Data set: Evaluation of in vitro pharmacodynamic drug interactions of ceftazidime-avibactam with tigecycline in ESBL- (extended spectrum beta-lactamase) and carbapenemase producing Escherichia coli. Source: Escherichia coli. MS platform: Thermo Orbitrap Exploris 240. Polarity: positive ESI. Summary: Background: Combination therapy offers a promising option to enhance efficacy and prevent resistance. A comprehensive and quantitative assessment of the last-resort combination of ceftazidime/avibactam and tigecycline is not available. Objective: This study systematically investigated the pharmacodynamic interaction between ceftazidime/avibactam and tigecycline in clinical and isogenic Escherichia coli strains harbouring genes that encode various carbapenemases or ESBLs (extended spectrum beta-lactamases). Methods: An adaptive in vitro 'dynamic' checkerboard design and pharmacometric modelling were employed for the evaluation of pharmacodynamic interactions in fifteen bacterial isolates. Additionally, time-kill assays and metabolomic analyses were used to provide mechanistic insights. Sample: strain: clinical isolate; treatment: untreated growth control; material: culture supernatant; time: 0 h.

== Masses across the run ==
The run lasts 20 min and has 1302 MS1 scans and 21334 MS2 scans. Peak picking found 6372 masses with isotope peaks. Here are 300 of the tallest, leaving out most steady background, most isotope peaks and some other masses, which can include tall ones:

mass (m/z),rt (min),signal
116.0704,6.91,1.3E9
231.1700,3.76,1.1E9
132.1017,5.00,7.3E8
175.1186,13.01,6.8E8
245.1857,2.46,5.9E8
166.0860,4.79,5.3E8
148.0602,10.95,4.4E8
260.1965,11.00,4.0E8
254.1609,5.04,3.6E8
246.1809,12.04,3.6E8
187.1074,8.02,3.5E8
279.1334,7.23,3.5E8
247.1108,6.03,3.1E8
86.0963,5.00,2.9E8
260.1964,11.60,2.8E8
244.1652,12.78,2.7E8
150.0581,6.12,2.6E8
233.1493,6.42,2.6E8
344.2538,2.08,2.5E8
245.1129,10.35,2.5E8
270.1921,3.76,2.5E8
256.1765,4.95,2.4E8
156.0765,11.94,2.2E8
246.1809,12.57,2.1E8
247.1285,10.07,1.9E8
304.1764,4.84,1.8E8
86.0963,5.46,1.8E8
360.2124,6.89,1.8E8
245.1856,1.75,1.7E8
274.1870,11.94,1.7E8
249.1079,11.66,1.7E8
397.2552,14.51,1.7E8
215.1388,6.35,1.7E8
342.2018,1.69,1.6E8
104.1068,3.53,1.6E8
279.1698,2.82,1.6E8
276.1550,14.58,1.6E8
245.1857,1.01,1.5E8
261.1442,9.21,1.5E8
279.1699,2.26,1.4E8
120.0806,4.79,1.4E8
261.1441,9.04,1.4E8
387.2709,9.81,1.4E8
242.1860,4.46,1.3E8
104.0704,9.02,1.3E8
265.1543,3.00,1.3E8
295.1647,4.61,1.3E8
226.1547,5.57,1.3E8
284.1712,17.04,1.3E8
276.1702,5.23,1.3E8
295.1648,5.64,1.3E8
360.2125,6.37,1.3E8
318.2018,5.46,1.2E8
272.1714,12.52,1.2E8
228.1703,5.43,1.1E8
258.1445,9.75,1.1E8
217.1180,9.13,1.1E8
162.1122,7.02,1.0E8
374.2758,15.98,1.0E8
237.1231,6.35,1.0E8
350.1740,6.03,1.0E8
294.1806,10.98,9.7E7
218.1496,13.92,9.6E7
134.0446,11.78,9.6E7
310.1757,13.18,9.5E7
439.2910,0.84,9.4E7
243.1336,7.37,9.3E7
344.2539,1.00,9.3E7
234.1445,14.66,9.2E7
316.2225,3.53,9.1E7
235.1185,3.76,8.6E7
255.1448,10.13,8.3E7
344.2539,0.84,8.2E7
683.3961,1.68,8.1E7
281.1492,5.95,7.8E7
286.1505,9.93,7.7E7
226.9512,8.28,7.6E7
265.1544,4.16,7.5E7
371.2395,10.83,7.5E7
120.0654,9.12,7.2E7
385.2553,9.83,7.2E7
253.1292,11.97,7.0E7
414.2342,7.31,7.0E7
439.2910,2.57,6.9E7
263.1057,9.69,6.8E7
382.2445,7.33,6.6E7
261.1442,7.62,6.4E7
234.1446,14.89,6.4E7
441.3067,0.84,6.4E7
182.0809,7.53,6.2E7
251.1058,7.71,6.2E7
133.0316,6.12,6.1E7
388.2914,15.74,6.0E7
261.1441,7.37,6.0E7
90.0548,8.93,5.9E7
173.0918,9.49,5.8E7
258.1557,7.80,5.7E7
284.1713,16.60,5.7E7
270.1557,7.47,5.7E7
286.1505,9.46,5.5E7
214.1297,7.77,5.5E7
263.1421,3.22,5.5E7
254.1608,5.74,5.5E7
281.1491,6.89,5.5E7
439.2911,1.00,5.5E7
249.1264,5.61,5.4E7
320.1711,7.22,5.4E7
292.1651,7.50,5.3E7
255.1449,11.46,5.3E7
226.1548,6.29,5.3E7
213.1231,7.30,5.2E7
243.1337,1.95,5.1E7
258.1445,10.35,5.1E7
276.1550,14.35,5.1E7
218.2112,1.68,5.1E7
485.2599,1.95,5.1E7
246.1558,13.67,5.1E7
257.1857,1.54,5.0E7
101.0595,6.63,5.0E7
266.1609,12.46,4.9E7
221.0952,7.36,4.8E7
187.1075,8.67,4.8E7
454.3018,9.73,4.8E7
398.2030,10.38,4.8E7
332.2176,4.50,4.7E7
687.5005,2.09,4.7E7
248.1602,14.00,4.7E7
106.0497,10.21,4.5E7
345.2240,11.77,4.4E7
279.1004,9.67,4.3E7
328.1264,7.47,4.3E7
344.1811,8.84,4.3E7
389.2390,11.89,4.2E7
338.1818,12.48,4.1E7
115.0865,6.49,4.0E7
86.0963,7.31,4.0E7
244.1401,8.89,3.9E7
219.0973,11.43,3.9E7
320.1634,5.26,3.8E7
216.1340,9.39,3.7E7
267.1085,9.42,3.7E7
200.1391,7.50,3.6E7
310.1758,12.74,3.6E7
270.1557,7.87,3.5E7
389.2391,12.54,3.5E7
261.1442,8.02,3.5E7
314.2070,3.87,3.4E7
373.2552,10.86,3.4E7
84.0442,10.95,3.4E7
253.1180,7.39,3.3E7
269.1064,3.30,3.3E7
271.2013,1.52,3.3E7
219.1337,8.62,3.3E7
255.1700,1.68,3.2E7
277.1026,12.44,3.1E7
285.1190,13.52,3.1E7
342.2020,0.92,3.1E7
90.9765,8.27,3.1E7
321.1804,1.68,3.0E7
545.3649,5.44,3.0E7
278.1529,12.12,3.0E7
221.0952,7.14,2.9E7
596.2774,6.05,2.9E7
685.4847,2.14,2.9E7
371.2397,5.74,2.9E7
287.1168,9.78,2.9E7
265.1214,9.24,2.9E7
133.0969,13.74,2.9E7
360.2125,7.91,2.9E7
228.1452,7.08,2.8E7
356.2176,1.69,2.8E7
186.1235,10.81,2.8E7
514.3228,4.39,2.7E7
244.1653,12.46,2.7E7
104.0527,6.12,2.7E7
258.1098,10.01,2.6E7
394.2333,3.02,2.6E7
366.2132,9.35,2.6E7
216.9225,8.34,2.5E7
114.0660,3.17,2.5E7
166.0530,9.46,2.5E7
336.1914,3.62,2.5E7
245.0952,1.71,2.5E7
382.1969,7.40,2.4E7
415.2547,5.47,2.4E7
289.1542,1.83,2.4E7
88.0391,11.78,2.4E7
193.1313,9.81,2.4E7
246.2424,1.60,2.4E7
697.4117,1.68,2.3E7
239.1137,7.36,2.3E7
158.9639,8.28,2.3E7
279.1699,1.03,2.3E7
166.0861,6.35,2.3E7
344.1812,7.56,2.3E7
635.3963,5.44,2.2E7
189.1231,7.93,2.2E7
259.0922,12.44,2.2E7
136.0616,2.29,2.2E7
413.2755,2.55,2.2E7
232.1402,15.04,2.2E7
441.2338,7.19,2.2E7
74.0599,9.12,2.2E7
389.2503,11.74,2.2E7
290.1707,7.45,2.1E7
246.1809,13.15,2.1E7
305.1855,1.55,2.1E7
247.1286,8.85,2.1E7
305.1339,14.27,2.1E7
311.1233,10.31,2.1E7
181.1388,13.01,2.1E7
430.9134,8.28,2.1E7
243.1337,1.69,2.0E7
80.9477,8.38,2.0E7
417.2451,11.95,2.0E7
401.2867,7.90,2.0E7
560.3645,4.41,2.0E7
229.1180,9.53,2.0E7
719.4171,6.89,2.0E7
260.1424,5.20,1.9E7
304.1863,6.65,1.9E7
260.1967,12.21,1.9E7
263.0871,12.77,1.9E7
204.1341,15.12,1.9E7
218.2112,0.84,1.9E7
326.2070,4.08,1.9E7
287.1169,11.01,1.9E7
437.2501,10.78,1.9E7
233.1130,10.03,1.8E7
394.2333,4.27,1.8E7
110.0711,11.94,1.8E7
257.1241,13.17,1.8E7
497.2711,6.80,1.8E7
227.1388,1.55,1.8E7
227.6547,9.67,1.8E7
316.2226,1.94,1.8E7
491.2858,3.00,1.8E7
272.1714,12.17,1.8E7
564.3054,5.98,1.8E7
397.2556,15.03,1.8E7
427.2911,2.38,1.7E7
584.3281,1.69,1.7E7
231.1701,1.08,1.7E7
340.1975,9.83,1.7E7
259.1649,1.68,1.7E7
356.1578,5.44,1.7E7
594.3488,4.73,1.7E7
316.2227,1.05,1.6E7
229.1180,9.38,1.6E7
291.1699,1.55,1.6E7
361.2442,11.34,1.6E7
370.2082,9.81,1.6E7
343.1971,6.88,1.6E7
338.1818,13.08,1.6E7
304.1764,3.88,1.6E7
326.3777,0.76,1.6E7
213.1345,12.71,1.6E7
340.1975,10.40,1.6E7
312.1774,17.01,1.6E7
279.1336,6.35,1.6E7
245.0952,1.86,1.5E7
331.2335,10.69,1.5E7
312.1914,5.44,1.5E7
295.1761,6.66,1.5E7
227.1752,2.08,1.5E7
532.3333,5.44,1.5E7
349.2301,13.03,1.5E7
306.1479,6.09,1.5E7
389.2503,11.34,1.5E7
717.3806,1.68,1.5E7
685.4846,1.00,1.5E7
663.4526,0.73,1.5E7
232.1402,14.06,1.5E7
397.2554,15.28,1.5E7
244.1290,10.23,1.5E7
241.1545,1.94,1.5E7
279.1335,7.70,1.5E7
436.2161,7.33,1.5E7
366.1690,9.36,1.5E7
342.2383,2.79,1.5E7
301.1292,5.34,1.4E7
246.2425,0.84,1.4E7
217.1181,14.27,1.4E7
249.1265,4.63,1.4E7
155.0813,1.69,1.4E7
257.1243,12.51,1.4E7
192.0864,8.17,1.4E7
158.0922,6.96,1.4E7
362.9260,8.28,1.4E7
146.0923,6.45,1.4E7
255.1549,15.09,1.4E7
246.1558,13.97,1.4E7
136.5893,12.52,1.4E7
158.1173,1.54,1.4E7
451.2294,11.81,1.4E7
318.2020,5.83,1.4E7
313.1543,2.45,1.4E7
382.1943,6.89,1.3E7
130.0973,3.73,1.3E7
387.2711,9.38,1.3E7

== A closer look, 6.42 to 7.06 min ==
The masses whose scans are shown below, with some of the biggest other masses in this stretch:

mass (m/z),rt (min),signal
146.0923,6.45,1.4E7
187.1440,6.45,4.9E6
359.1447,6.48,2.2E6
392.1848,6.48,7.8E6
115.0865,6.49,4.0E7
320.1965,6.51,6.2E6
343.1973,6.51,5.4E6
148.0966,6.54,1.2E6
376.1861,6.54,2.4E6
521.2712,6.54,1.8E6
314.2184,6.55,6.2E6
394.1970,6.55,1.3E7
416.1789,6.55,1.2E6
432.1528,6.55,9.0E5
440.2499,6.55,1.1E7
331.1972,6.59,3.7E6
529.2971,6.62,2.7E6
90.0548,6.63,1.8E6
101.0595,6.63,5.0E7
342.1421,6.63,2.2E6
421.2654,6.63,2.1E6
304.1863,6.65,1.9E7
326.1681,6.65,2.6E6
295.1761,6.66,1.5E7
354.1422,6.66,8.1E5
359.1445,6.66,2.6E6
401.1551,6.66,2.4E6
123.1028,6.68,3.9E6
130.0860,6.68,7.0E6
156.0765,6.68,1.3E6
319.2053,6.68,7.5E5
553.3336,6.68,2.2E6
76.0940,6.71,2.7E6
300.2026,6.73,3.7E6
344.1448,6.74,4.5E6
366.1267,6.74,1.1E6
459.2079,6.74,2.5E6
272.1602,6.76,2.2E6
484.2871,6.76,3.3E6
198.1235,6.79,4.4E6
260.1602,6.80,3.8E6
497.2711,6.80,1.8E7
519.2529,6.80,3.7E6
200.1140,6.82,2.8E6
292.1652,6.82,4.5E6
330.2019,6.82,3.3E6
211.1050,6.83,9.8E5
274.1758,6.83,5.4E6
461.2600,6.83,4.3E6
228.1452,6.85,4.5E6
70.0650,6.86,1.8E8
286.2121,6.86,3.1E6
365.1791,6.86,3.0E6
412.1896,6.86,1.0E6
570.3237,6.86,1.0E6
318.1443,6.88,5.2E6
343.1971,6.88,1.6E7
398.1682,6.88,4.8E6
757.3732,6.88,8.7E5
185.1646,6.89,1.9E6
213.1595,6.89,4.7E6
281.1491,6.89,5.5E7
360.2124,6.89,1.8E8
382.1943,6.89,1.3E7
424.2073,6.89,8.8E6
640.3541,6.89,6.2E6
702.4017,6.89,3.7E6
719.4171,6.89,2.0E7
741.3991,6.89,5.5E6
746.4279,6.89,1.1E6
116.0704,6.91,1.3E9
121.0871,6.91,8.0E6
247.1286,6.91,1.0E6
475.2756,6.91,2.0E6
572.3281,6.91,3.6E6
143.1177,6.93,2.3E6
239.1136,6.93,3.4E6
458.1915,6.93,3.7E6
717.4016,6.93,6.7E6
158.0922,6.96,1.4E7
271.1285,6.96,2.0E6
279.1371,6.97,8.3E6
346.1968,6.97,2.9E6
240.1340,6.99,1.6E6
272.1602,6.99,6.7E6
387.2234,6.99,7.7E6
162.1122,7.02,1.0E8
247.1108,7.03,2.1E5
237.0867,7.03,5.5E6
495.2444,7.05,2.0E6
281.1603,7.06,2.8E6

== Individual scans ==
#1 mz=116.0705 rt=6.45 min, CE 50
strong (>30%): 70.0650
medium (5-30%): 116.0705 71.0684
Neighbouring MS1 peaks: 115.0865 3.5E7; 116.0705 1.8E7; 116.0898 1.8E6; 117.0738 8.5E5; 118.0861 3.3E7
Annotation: Ion formula C5H10NO2+; adduct and structure open. May be an in-source fragment.
Annotated peaks:
- 70.0650 C4H8N+
- 116.0705 C5H10NO2+ (precursor)

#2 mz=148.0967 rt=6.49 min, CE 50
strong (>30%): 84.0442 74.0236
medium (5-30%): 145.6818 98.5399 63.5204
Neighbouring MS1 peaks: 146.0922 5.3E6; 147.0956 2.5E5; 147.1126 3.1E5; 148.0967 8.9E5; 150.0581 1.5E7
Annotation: Ion formula C6H14NO3+; adduct and structure open.
Annotated peaks:
- 74.0236 C2H4NO2+
- 84.0442 C4H6NO+

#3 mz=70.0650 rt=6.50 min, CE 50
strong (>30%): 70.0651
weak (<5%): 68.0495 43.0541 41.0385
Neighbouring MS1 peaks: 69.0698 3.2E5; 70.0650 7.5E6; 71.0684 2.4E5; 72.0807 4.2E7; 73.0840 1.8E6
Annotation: Comes out with scan 1, which has this ion among its fragments, so it may be a piece broken off in the ion source. Going by this scan only: Ion formula C4H8N+; adduct and structure open.
Annotated peaks:
- 41.0385 C3H5+
- 43.0541 C3H7+
- 70.0651 C4H8N+ (precursor)

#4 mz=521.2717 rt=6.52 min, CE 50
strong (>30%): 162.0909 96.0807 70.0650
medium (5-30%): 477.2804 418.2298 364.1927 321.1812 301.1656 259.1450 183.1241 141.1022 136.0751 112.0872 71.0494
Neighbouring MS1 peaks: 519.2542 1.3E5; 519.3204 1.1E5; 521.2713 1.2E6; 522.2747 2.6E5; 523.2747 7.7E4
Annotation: Low-mass fragments fit 162.0909 C10H12NO+, 141.1022 C7H13N2O+, 136.0751 C8H10NO+, 112.0872 C5H10N3+, 96.0807 C6H10N+, 71.0494 C4H7O+, 70.0650 C4H8N+. Possible markers: 136.0751 (tyrosine immonium), 70.0650 (proline immonium). No formula scored well. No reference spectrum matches.

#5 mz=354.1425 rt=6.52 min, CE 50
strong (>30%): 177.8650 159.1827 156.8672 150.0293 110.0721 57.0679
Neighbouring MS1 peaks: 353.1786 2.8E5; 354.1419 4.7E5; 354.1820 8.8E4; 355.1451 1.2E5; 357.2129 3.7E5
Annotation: Ion formula C14H25KN3O5+; adduct and structure open. Another ion of the same compound would help confirm this. Some main peaks are unassigned, so the spectrum may be mixed.

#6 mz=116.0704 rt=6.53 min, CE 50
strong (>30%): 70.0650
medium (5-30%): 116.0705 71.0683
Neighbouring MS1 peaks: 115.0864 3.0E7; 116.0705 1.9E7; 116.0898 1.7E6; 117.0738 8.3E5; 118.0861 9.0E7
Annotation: Ion formula C5H10NO2+; adduct and structure open. Likely class: Carboxylic acids and derivatives. May be an in-source fragment.
Annotated peaks:
- 70.0650 C4H8N+
- 116.0705 C5H10NO2+ (precursor)

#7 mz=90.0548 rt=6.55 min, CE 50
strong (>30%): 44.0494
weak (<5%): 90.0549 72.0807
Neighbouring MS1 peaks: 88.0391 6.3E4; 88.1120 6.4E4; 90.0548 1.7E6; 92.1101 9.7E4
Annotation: [M+H]+ of C3H7NO2; best candidate, uncertain: Alanine, CC(N)C(=O)O.
Structure candidates for C3H7NO2 [M+H]+, most likely first:
- Alanine, CC(N)C(=O)O 51%
- Sarcosine, CNCC(=O)O 13%
- none of these 36%
Annotated peaks:
- 44.0494 C2H6N+
- 90.0549 C3H8NO2+ (precursor)

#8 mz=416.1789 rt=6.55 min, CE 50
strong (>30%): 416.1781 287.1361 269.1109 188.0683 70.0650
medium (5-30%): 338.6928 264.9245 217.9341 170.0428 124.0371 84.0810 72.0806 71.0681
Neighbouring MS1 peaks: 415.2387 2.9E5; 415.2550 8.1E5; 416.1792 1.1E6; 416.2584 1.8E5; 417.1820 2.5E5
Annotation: Likely Glu-Val-Phe, CC(C)C(NC(=O)C(N)CCC(=O)O)C(=O)NC(Cc1ccccc1)C(=O)O or a close isomer (C19H27N3O6, [M+Na]+).
Annotated peaks:
- 70.0650 C4H8N+
- 72.0806 C4H10N+
- 84.0810 C5H10N+
- 124.0371 C4H7NNaO2+
- 170.0428 C5H9NNaO4+
- 188.0683 C9H11NNaO2+
- 269.1109 C10H18N2NaO5+
- 287.1361 C14H20N2NaO3+
- 416.1781 C19H27N3NaO6+ (precursor)

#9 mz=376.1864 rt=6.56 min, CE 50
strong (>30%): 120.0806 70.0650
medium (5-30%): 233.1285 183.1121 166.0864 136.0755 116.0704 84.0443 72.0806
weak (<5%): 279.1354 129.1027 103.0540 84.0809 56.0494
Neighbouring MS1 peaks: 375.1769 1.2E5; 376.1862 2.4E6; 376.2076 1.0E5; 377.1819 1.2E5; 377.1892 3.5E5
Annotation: [M+H]+ of C19H25N3O5; a weak lead is Pro-Tyr-Pro, O=C(NC(Cc1ccc(O)cc1)C(=O)N1CCCC1C(=O)O)C1CCCN1 or something close to it.
Structure candidates for C19H25N3O5 [M+H]+, most likely first:
- Pro-Tyr-Pro, O=C(NC(Cc1ccc(O)cc1)C(=O)N1CCCC1C(=O)O)C1CCCN1 24%
- none of these 76%
Annotated peaks:
- 70.0650 C4H8N+
- 72.0806 C4H10N+
- 84.0443 C4H6NO+
- 103.0540 C8H7+
- 116.0704 C5H10NO2+
- 120.0806 C8H10N+
- 136.0755 C8H10NO+
- 166.0864 C9H12NO2+
- 183.1121 C9H15N2O2+
- 233.1285 C13H17N2O2+

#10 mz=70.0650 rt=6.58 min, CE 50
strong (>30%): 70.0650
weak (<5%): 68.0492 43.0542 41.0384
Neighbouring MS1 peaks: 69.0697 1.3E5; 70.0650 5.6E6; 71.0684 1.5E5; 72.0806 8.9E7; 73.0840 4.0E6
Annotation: Elutes with scan 1, whose fragments include this mass, so it may be a piece formed before the scan. Going by this scan only: Ion formula C4H8N+; adduct and structure open.
Annotated peaks:
- 41.0384 C3H5+
- 43.0542 C3H7+
- 70.0650 C4H8N+ (precursor)

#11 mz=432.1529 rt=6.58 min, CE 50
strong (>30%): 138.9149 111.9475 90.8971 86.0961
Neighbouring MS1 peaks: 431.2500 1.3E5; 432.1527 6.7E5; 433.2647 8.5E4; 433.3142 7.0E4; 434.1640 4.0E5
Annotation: Elutes with scan 8, and together they fit one molecule, C19H27N3O6, as [M+Na]+ there and [M+K]+ here. The ion is then C19H27KN3O6+.

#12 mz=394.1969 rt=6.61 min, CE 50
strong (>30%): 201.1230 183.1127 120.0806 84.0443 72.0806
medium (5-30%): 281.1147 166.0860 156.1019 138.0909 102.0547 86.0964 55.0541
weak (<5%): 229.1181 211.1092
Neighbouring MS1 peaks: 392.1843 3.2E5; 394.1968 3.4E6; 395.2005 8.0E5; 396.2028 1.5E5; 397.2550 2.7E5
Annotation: Elutes with scan 8, and together they fit one molecule, C19H27N3O6, as [M+Na]+ there and [M+H]+ here. Putatively Glu-Val-Phe (C19H27N3O6, [M+H]+): N(C(=O)C(NC(=O)C(N)CCC(=O)O)C(C)C)C(Cc1ccccc1)C(=O)O.
Annotated peaks:
- 55.0541 C4H7+
- 72.0806 C4H10N+ valine immonium
- 84.0443 C4H6NO+
- 86.0964 C5H12N+
- 102.0547 C4H8NO2+
- 120.0806 C8H10N+ phenylalanine immonium
- 138.0909 C8H12NO+
- 156.1019 C8H14NO2+
- 166.0860 C9H12NO2+
- 183.1127 C9H15N2O2+
- 201.1230 C9H17N2O3+
- 229.1181 C10H17N2O4+

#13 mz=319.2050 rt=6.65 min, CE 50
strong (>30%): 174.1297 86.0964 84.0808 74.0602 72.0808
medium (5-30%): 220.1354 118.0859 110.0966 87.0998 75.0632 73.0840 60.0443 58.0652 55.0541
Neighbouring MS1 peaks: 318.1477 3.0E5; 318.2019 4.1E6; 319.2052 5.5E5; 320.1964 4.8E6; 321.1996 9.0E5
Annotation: Likely formula C14H27N3O5 ([M+H]+, ion C14H28N3O5+). What was isolated is the M+1 isotope of that ion.

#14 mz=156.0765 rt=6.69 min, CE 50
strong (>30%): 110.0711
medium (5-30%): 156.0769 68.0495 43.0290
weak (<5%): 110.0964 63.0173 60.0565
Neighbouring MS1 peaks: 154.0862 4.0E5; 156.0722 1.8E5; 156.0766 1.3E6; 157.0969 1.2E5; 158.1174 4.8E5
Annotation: Ion formula C6H10N3O2+; adduct and structure open.
Annotated peaks:
- 68.0495 C4H6N+
- 110.0711 C5H8N3+
- 156.0769 C6H10N3O2+ (precursor)

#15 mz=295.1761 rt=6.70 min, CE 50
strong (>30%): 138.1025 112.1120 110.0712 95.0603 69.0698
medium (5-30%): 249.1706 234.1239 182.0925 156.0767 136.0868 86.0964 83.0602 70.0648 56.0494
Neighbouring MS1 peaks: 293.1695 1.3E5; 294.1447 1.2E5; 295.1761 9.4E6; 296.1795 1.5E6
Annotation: Likely formula C14H22N4O3 ([M+H]+, ion C14H23N4O3+).
Annotated peaks:
- 56.0494 C3H6N+
- 69.0698 C5H9+
- 70.0648 C4H8N+
- 83.0602 C4H7N2+
- 86.0964 C5H12N+
- 95.0603 C5H7N2+
- 110.0712 C5H8N3+
- 112.1120 C7H14N+
- 136.0868 C7H10N3+
- 138.1025 C7H12N3+
- 156.0767 C6H10N3O2+
- 182.0925 C8H12N3O2+
- 234.1239 C12H16N3O2+
- 249.1706 C13H21N4O+

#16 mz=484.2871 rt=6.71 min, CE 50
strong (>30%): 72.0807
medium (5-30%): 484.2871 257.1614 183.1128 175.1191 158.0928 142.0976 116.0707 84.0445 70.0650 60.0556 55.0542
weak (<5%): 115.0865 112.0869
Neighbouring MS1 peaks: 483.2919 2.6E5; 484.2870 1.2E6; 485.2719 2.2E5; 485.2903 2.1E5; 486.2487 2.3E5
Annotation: Ion formula C21H38N7O6+; adduct and structure open.
Annotated peaks:
- 55.0542 C4H7+
- 70.0650 C4H8N+
- 72.0807 C4H10N+
- 84.0445 C4H6NO+
- 116.0707 C5H10NO2+
- 142.0976 C6H12N3O+
- 158.0928 C6H12N3O2+
- 175.1191 C6H15N4O2+
- 183.1128 C9H15N2O2+
- 257.1614 C11H21N4O3+
- 484.2871 C21H38N7O6+ (precursor)

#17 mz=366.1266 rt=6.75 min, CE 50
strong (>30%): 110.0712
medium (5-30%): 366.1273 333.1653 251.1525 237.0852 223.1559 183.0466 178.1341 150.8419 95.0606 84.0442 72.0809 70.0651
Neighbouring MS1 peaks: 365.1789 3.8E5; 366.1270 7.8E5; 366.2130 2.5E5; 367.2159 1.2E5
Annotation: Likely formula C14H21N3O7 ([M+Na]+, ion C14H21N3NaO7+). Likely class: Carboxylic acids and derivatives. Another ion of the same compound would help confirm this.
Annotated peaks:
- 70.0651 C4H8N+
- 72.0809 C4H10N+
- 84.0442 C4H6NO+
- 95.0606 C5H7N2+
- 110.0712 C5H8N3+
- 178.1341 C10H16N3+
- 223.1559 C13H21NO2+•
- 237.0852 C9H14N2NaO4+
- 366.1273 C14H21N3NaO7+ (precursor)

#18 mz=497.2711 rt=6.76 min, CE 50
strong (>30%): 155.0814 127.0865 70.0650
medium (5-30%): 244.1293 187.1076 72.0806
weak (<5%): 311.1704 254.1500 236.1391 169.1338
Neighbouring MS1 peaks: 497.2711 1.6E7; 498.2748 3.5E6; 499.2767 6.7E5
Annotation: [M+H]+ of C22H36N6O7; a weak lead is CC(NC(=O)C1CCCN1C(=O)CNC(=O)C(NC(=O)C1CCCN1C(=O)CN)C(C)C)C(=O)O or something close to it. Likely class: Polypeptides.
Annotated peaks:
- 70.0650 C4H8N+
- 72.0806 C4H10N+
- 127.0865 C6H11N2O+
- 155.0814 C7H11N2O2+
- 169.1338 C9H17N2O+
- 187.1076 C8H15N2O3+
- 236.1391 C12H18N3O2+
- 244.1293 C10H18N3O4+

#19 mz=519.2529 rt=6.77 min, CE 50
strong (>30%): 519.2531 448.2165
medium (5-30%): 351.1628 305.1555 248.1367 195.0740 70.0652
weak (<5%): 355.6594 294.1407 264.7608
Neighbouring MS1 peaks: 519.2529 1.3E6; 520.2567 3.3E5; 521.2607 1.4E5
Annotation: Comes out with scan 18, and together they fit one molecule, C22H36N6O7, as [M+H]+ there and [M+Na]+ here. That would make the ion C22H36N6NaO7+.
Structure candidates for C22H36N6O7 [M+Na]+, most likely first:
- CC(NC(=O)C1CCCN1C(=O)CNC(=O)C(NC(=O)C1CCCN1C(=O)CN)C(C)C)C(=O)O 38%
- none of these 62%
Annotated peaks:
- 70.0652 C4H8N+
- 195.0740 C7H12N2NaO3+
- 248.1367 C11H19N3NaO2+
- 294.1407 C9H20N5O6+
- 448.2165 C19H31N5NaO6+
- 519.2531 C22H36N6NaO7+ (precursor)

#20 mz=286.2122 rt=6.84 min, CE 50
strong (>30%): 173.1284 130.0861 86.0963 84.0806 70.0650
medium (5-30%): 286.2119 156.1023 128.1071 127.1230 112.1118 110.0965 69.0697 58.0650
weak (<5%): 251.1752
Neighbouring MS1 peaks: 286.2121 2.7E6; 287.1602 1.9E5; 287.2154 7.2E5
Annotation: Tentative composition C14H28N3O3+. Likely class: Carboxylic acids and derivatives.
Annotated peaks:
- 58.0650 C3H8N+
- 69.0697 C5H9+
- 70.0650 C4H8N+
- 84.0806 C5H10N+
- 86.0963 C5H12N+
- 110.0965 C7H12N+
- 112.1118 C7H14N+
- 127.1230 C7H15N2+
- 128.1071 C7H14NO+
- 130.0861 C6H12NO2+
- 156.1023 C8H14NO2+
- 173.1284 C8H17N2O2+
- 251.1752 C14H23N2O2+
- 286.2119 C14H28N3O3+ (precursor)

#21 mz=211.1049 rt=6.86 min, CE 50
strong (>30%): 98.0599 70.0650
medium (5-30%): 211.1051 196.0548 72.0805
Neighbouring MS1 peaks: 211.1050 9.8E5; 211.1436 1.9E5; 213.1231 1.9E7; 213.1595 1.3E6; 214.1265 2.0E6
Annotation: Ion formula C8H16N2NaO3+; adduct and structure open. Another ion of the same compound would help confirm this.
Annotated peaks:
- 70.0650 C4H8N+
- 72.0805 C4H10N+
- 98.0599 C5H8NO+
- 211.1051 C8H16N2NaO3+ (precursor)

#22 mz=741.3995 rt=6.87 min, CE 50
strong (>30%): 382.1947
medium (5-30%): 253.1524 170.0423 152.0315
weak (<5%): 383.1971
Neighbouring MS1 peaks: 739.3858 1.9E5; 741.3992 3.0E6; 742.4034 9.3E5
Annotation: Ion formula C32H58N6NaO12+; adduct and structure open.
Annotated peaks:
- 152.0315 C5H7NNaO3+
- 170.0423 C5H9NNaO4+
- 253.1524 C11H22N2NaO3+
- 382.1947 C16H29N3NaO6+

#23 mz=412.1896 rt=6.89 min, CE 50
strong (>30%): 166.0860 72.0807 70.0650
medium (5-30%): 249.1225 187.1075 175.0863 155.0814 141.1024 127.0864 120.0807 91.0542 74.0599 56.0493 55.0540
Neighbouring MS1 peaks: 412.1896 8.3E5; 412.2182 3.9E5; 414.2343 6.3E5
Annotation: Likely formula C19H29N3O5S ([M+H]+, ion C19H30N3O5S+).
Annotated peaks:
- 55.0540 C4H7+
- 56.0493 C3H6N+
- 70.0650 C4H8N+
- 72.0807 C4H10N+
- 74.0599 C3H8NO+
- 91.0542 C7H7+
- 120.0807 C8H10N+
- 127.0864 C6H11N2O+
- 141.1024 C7H13N2O+
- 155.0814 C7H11N2O2+
- 166.0860 C9H12NO2+
- 175.0863 C10H11N2O+
- 187.1075 C8H15N2O3+
- 249.1225 C13H17N2O3+

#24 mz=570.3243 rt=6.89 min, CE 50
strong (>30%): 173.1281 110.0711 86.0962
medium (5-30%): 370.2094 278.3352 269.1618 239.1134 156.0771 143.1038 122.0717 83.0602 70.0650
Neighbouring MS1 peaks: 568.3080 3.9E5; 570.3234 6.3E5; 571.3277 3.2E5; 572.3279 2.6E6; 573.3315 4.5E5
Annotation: Likely formula C25H43N7O8 ([M+H]+, ion C25H44N7O8+).
Annotated peaks:
- 70.0650 C4H8N+
- 83.0602 C4H7N2+
- 86.0962 C5H12N+
- 110.0711 C5H8N3+
- 122.0717 C6H8N3+
- 156.0771 C6H10N3O2+
- 173.1281 C8H17N2O2+
- 239.1134 C10H15N4O3+
- 269.1618 C14H23NO4+•

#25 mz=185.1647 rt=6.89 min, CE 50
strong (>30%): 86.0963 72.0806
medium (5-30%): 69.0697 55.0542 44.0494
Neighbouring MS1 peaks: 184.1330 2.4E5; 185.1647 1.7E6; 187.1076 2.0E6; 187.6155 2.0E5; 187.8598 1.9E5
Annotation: Ion formula C10H21N2O+; adduct and structure open.
Annotated peaks:
- 44.0494 C2H6N+
- 55.0542 C4H7+
- 69.0697 C5H9+
- 72.0806 C4H10N+
- 86.0963 C5H12N+

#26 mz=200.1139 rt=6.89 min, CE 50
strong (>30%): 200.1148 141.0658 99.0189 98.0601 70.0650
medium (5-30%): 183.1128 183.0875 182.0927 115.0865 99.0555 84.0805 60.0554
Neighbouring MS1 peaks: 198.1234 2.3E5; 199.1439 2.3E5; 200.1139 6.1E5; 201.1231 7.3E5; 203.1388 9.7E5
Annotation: Likely formula C7H13N5O2 ([M+H]+, ion C7H14N5O2+).
Structure candidates for C7H13N5O2 [M+H]+, most likely first:
- 2-[3-(2,5-dioxoimidazolidin-4-yl)propyl]guanidine, NC(N)=NCCCC1NC(=O)NC1=O 19%
- 2-[(1S)-1-(2,5-dioxoimidazolidin-4-yl)propyl]guanidine, CCC(N=C(N)N)C1NC(=O)NC1=O 7%
- none of these 74%
Annotated peaks:
- 70.0650 C4H8N+
- 84.0805 C5H10N+
- 98.0601 C5H8NO+
- 99.0189 C3H3N2O2+
- 99.0555 C4H7N2O+
- 115.0865 C5H11N2O+
- 141.0658 C6H9N2O2+
- 183.0875 C7H11N4O2+
- 200.1148 C7H14N5O2+ (precursor)

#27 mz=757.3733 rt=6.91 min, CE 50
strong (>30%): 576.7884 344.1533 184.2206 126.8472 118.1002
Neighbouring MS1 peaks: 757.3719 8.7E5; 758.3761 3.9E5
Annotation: Appears at about the same time as scan 22, and together they fit one molecule, C32H58N6O12, as [M+Na]+ there and [M+K]+ here. The ion is then C32H58KN6O12+.

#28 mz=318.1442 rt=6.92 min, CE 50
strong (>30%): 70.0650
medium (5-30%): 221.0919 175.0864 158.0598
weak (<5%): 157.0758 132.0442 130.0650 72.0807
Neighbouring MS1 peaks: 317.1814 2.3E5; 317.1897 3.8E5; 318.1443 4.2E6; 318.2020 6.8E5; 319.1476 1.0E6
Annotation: Ion formula C16H20N3O4+; adduct and structure open.
Annotated peaks:
- 70.0650 C4H8N+
- 130.0650 C9H8N+
- 158.0598 C10H8NO+
- 175.0864 C10H11N2O+
- 221.0919 C11H13N2O3+

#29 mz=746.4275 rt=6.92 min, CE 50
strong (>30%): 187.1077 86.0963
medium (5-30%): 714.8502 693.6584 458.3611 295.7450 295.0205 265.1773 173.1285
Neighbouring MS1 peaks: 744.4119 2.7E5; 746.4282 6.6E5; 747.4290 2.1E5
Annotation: Low-mass fragments fit 173.1285 C8H17N2O2+, 86.0963 C5H12N+. Possible markers: 86.0963 (leucine or isoleucine immonium). No formula scored well. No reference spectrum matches.

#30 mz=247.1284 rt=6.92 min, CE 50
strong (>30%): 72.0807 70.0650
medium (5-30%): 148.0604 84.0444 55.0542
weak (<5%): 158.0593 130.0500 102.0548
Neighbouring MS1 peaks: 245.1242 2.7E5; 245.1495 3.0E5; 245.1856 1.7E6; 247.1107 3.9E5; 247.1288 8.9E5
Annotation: Likely formula C10H18N2O5 ([M+H]+, ion C10H19N2O5+). Likely class: Carboxylic acids and derivatives.
Structure candidates for C10H18N2O5 [M+H]+, most likely first:
- gamma-glutamylvaline, CC(C)C(NC(=O)CCC(N)C(=O)O)C(=O)O 27%
- H-glu-val-oh, CC(C)C(NC(=O)C(N)CCC(=O)O)C(=O)O 6%
- 2-amino-5-[[(1S)-1-carboxybutyl]amino]-5-oxopentanoic acid, CCCC(NC(=O)CCC(N)C(=O)O)C(=O)O 5%
- none of these 62%
Annotated peaks:
- 55.0542 C4H7+
- 70.0650 C4H8N+
- 72.0807 C4H10N+
- 84.0444 C4H6NO+
- 148.0604 C5H10NO4+

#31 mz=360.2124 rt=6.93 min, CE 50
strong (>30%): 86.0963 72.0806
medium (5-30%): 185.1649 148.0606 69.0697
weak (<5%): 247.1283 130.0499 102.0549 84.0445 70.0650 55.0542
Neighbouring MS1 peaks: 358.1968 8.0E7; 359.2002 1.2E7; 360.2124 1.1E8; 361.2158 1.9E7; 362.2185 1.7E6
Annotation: [M+H]+ of C16H29N3O6; a weak lead is Ile-Val-Glu, CCC(C)C(N)C(=O)NC(C(=O)NC(CCC(=O)O)C(=O)O)C(C)C or something close to it. Likely class: Polypeptides.
Structure candidates for C16H29N3O6 [M+H]+, most likely first:
- Ile-Val-Glu, CCC(C)C(N)C(=O)NC(C(=O)NC(CCC(=O)O)C(=O)O)C(C)C 42%
- Leu-Val-Glu, CC(C)CC(N)C(=O)NC(C(=O)NC(CCC(=O)O)C(=O)O)C(C)C 6%
- Val-Ile-Glu, CCC(C)C(NC(=O)C(N)C(C)C)C(=O)NC(CCC(=O)O)C(=O)O 4%
- none of these 48%
Annotated peaks:
- 55.0542 C4H7+
- 69.0697 C5H9+
- 70.0650 C4H8N+
- 72.0806 C4H10N+
- 86.0963 C5H12N+
- 148.0606 C5H10NO4+
- 185.1649 C10H21N2O+
- 247.1283 C10H19N2O5+

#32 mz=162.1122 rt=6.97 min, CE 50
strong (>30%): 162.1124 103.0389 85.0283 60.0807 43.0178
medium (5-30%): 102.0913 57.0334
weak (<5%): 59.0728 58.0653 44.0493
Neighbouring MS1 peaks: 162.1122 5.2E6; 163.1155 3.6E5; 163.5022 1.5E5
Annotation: Ion formula C7H16NO3+; adduct and structure open. Likely class: Organonitrogen compounds.
Annotated peaks:
- 43.0178 C2H3O+
- 57.0334 C3H5O+
- 60.0807 C3H10N+
- 85.0283 C4H5O2+
- 102.0913 C5H12NO+
- 103.0389 C4H7O3+
- 162.1124 C7H16NO3+ (precursor)

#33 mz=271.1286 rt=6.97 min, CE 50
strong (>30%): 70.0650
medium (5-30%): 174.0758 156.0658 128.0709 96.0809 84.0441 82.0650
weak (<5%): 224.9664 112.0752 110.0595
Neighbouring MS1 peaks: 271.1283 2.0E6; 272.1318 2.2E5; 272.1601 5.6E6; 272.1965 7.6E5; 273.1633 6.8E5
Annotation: Likely formula C12H18N2O5 ([M+H]+, ion C12H19N2O5+).
Annotated peaks:
- 70.0650 C4H8N+
- 82.0650 C5H8N+
- 84.0441 C4H6NO+
- 96.0809 C6H10N+
- 128.0709 C6H10NO2+
- 156.0658 C7H10NO3+
- 174.0758 C7H12NO4+

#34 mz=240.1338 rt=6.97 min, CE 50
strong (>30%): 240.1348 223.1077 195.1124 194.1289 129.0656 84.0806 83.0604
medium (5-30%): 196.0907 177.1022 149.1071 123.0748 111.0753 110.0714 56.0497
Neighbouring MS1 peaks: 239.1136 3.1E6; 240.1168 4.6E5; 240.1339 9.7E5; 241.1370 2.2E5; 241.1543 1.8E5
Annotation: Ion formula C11H18N3O3+; adduct and structure open. Likely class: Carboxylic acids and derivatives.
Annotated peaks:
- 56.0497 C3H6N+
- 83.0604 C4H7N2+
- 84.0806 C5H10N+
- 110.0714 C5H8N3+
- 129.0656 C5H9N2O2+
- 149.1071 C9H13N2+
- 177.1022 C10H13N2O+
- 194.1289 C10H16N3O+
- 195.1124 C10H15N2O2+
- 223.1077 C11H15N2O3+
- 240.1348 C11H18N3O3+ (precursor)

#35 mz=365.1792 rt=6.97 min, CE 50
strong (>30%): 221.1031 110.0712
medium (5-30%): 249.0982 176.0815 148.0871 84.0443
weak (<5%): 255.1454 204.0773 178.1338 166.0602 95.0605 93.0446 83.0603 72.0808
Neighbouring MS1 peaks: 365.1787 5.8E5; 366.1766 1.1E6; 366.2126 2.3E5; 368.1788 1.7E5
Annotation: Likely formula C15H26N4O5 ([M+Na]+, ion C15H26N4NaO5+). This scan alone may not settle the call.
Structure candidates for C15H26N4O5 [M+Na]+, most likely first:
- CC(NC(=O)C1CCCN1C(=O)CNC(=O)C(N)C(C)C)C(=O)O (in silico) 7%
- CC(NC(=O)C1CCCN1C(=O)C(NC(=O)CN)C(C)C)C(=O)O (in silico) 6%
- none of these 87%
Annotated peaks:
- 72.0808 C4H10N+
- 83.0603 C4H7N2+
- 84.0443 C4H6NO+
- 95.0605 C5H7N2+
- 110.0712 C5H8N3+
- 148.0871 C8H10N3+
- 166.0602 C7H8N3O2+
- 176.0815 C9H10N3O+
- 221.1031 C10H13N4O2+

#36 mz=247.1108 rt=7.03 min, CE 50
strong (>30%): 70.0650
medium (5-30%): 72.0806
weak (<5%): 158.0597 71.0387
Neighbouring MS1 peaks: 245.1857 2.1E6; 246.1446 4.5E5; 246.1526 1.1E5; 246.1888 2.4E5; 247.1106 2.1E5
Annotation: Tentative composition C10H19N2O3S+.
Annotated peaks:
- 70.0650 C4H8N+
- 72.0806 C4H10N+

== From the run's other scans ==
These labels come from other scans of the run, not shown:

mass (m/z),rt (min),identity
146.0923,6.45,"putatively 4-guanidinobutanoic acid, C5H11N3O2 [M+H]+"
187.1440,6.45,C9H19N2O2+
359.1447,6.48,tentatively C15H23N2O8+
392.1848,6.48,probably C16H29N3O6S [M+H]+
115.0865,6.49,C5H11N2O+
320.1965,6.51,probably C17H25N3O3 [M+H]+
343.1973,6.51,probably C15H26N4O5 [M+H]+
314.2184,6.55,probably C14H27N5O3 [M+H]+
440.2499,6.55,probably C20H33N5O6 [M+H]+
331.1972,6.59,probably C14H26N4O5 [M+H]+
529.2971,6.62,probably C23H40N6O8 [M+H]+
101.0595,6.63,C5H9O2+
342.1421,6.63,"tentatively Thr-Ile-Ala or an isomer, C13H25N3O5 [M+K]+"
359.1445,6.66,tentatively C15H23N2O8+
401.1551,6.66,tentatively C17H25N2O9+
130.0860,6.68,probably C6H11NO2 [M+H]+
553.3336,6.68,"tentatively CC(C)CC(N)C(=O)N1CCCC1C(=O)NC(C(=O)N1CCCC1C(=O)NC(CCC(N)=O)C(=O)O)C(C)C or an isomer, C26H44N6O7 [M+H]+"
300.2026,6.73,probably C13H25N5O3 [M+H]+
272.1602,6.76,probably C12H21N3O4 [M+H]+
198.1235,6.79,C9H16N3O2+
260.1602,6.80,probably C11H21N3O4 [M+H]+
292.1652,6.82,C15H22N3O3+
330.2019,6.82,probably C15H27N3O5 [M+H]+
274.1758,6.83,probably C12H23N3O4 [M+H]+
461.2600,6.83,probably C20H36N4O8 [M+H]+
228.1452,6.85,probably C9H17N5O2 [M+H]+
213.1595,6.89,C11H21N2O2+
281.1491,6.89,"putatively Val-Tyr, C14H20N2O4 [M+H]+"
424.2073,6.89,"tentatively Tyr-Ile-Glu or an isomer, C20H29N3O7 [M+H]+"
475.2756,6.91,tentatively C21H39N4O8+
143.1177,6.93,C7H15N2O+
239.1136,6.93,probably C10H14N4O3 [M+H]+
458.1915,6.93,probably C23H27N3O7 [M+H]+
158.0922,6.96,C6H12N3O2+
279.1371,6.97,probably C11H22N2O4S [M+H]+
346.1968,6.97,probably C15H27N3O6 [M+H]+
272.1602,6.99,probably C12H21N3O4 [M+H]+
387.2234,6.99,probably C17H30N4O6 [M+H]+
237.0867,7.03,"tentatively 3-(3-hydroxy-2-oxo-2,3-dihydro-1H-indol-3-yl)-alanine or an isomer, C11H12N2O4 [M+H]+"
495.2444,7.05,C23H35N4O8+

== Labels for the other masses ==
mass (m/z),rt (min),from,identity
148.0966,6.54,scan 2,C6H14NO3+
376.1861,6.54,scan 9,"tentatively Pro-Tyr-Pro or an isomer, C19H25N3O5 [M+H]+"
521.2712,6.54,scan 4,unassigned
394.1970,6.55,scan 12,"putatively Glu-Val-Phe, C19H27N3O6 [M+H]+"
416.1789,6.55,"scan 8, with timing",probably [M+Na]+ of the molecule that gives 394.1970 (putatively Glu-Val-Phe)
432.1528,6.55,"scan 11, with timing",probably [M+K]+ of the molecule that gives 394.1970 (putatively Glu-Val-Phe)
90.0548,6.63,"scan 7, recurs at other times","tentatively Alanine, C3H7NO2 [M+H]+ (perhaps background, or a peak's tail)"
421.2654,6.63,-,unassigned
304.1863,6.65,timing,probably [M+H]+ of the molecule that gives 342.1421 (tentatively Thr-Ile-Ala or an isomer)
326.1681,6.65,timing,probably [M+Na]+ of the molecule that gives 342.1421 (tentatively Thr-Ile-Ala or an isomer)
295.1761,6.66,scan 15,probably C14H22N4O3 [M+H]+
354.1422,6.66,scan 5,probably C14H25KN3O5+ (the spectrum may be mixed)
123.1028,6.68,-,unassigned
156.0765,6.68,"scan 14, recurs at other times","C6H10N3O2+ (perhaps background, or a peak's tail)"
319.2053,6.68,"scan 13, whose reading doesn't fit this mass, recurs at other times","unassigned (perhaps background, or a peak's tail)"
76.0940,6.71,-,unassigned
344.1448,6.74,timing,probably [M+H]+ of the molecule that gives 366.1267 (C14H21N3O7)
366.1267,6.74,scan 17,probably C14H21N3O7 [M+Na]+
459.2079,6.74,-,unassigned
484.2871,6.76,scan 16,C21H38N7O6+
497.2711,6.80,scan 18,"tentatively CC(NC(=O)C1CCCN1C(=O)CNC(=O)C(NC(=O)C1CCCN1C(=O)CN)C(C)C)C(=O)O or an isomer, C22H36N6O7 [M+H]+"
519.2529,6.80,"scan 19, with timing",probably [M+Na]+ of the molecule that gives 497.2711 (C22H36N6O7)
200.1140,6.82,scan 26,probably C7H13N5O2 [M+H]+
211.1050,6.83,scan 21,probably C8H16N2NaO3+
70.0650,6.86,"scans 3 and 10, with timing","C4H8N+, probably an in-source fragment of the molecule that gives 116.0704 (C5H10NO2+)"
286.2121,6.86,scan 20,tentatively C14H28N3O3+
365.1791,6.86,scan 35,probably C15H26N4O5 [M+Na]+
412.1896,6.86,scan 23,probably C19H29N3O5S [M+H]+
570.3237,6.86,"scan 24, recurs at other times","probably C25H43N7O8 [M+H]+ (perhaps background, or a peak's tail)"
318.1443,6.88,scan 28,C16H20N3O4+
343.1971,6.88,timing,probably [M+H]+ of the molecule that gives 365.1791 (C15H26N4O5)
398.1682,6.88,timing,probably [M+K]+ of the molecule that gives 360.2124 (tentatively Ile-Val-Glu or an isomer)
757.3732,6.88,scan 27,probably C32H58KN6O12+ (the spectrum may be mixed)
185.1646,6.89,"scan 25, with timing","C10H21N2O+, probably an in-source fragment of the molecule that gives 360.2124 (tentatively Ile-Val-Glu or an isomer)"
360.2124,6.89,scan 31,"tentatively Ile-Val-Glu or an isomer, C16H29N3O6 [M+H]+"
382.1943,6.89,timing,probably [M+Na]+ of the molecule that gives 360.2124 (tentatively Ile-Val-Glu or an isomer)
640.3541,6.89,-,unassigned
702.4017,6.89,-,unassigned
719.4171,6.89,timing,probably [2M+H]+ of the molecule that gives 360.2124 (tentatively Ile-Val-Glu or an isomer)
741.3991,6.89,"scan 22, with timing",probably [2M+Na]+ of the molecule that gives 360.2124 (tentatively Ile-Val-Glu or an isomer)
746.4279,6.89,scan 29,unassigned
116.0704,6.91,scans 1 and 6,C5H10NO2+
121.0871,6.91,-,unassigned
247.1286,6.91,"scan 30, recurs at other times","probably C10H18N2O5 [M+H]+ (perhaps background, or a peak's tail)"
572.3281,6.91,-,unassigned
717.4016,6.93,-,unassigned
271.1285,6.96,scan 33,probably C12H18N2O5 [M+H]+
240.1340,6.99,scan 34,C11H18N3O3+
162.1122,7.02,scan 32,C7H16NO3+
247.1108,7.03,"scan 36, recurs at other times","tentatively C10H19N2O3S+ (perhaps background, or a peak's tail)"
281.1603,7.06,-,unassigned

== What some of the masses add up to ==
- At 6.55 min, 3 masses probably come from one molecule, putatively Glu-Val-Phe (C19H27N3O6): 394.1970 [M+H]+, 416.1789 [M+Na]+ and 432.1528 [M+K]+.
- At 6.63 min, 3 masses probably come from one molecule, tentatively Thr-Ile-Ala or an isomer (C13H25N3O5): 342.1421 [M+K]+, 304.1863 [M+H]+ and 326.1681 [M+Na]+.
- At 6.74 min, 2 masses probably come from one molecule, C14H21N3O7: 366.1267 [M+Na]+ and 344.1448 [M+H]+.
- At 6.80 min, 2 masses probably come from one molecule, tentatively CC(NC(=O)C1CCCN1C(=O)CNC(=O)C(NC(=O)C1CCCN1C(=O)CN)C(C)C)C(=O)O or an isomer (C22H36N6O7): 497.2711 [M+H]+ and 519.2529 [M+Na]+.
- At 6.86 min, 2 masses probably come from one molecule, C15H26N4O5: 365.1791 [M+Na]+ and 343.1971 [M+H]+.
- At 6.89 min, 6 masses probably come from one molecule, tentatively Ile-Val-Glu or an isomer (C16H29N3O6): 360.2124 [M+H]+, 382.1943 [M+Na]+, 398.1682 [M+K]+, 719.4171 [2M+H]+, 741.3991 [2M+Na]+ and 185.1646 fragment.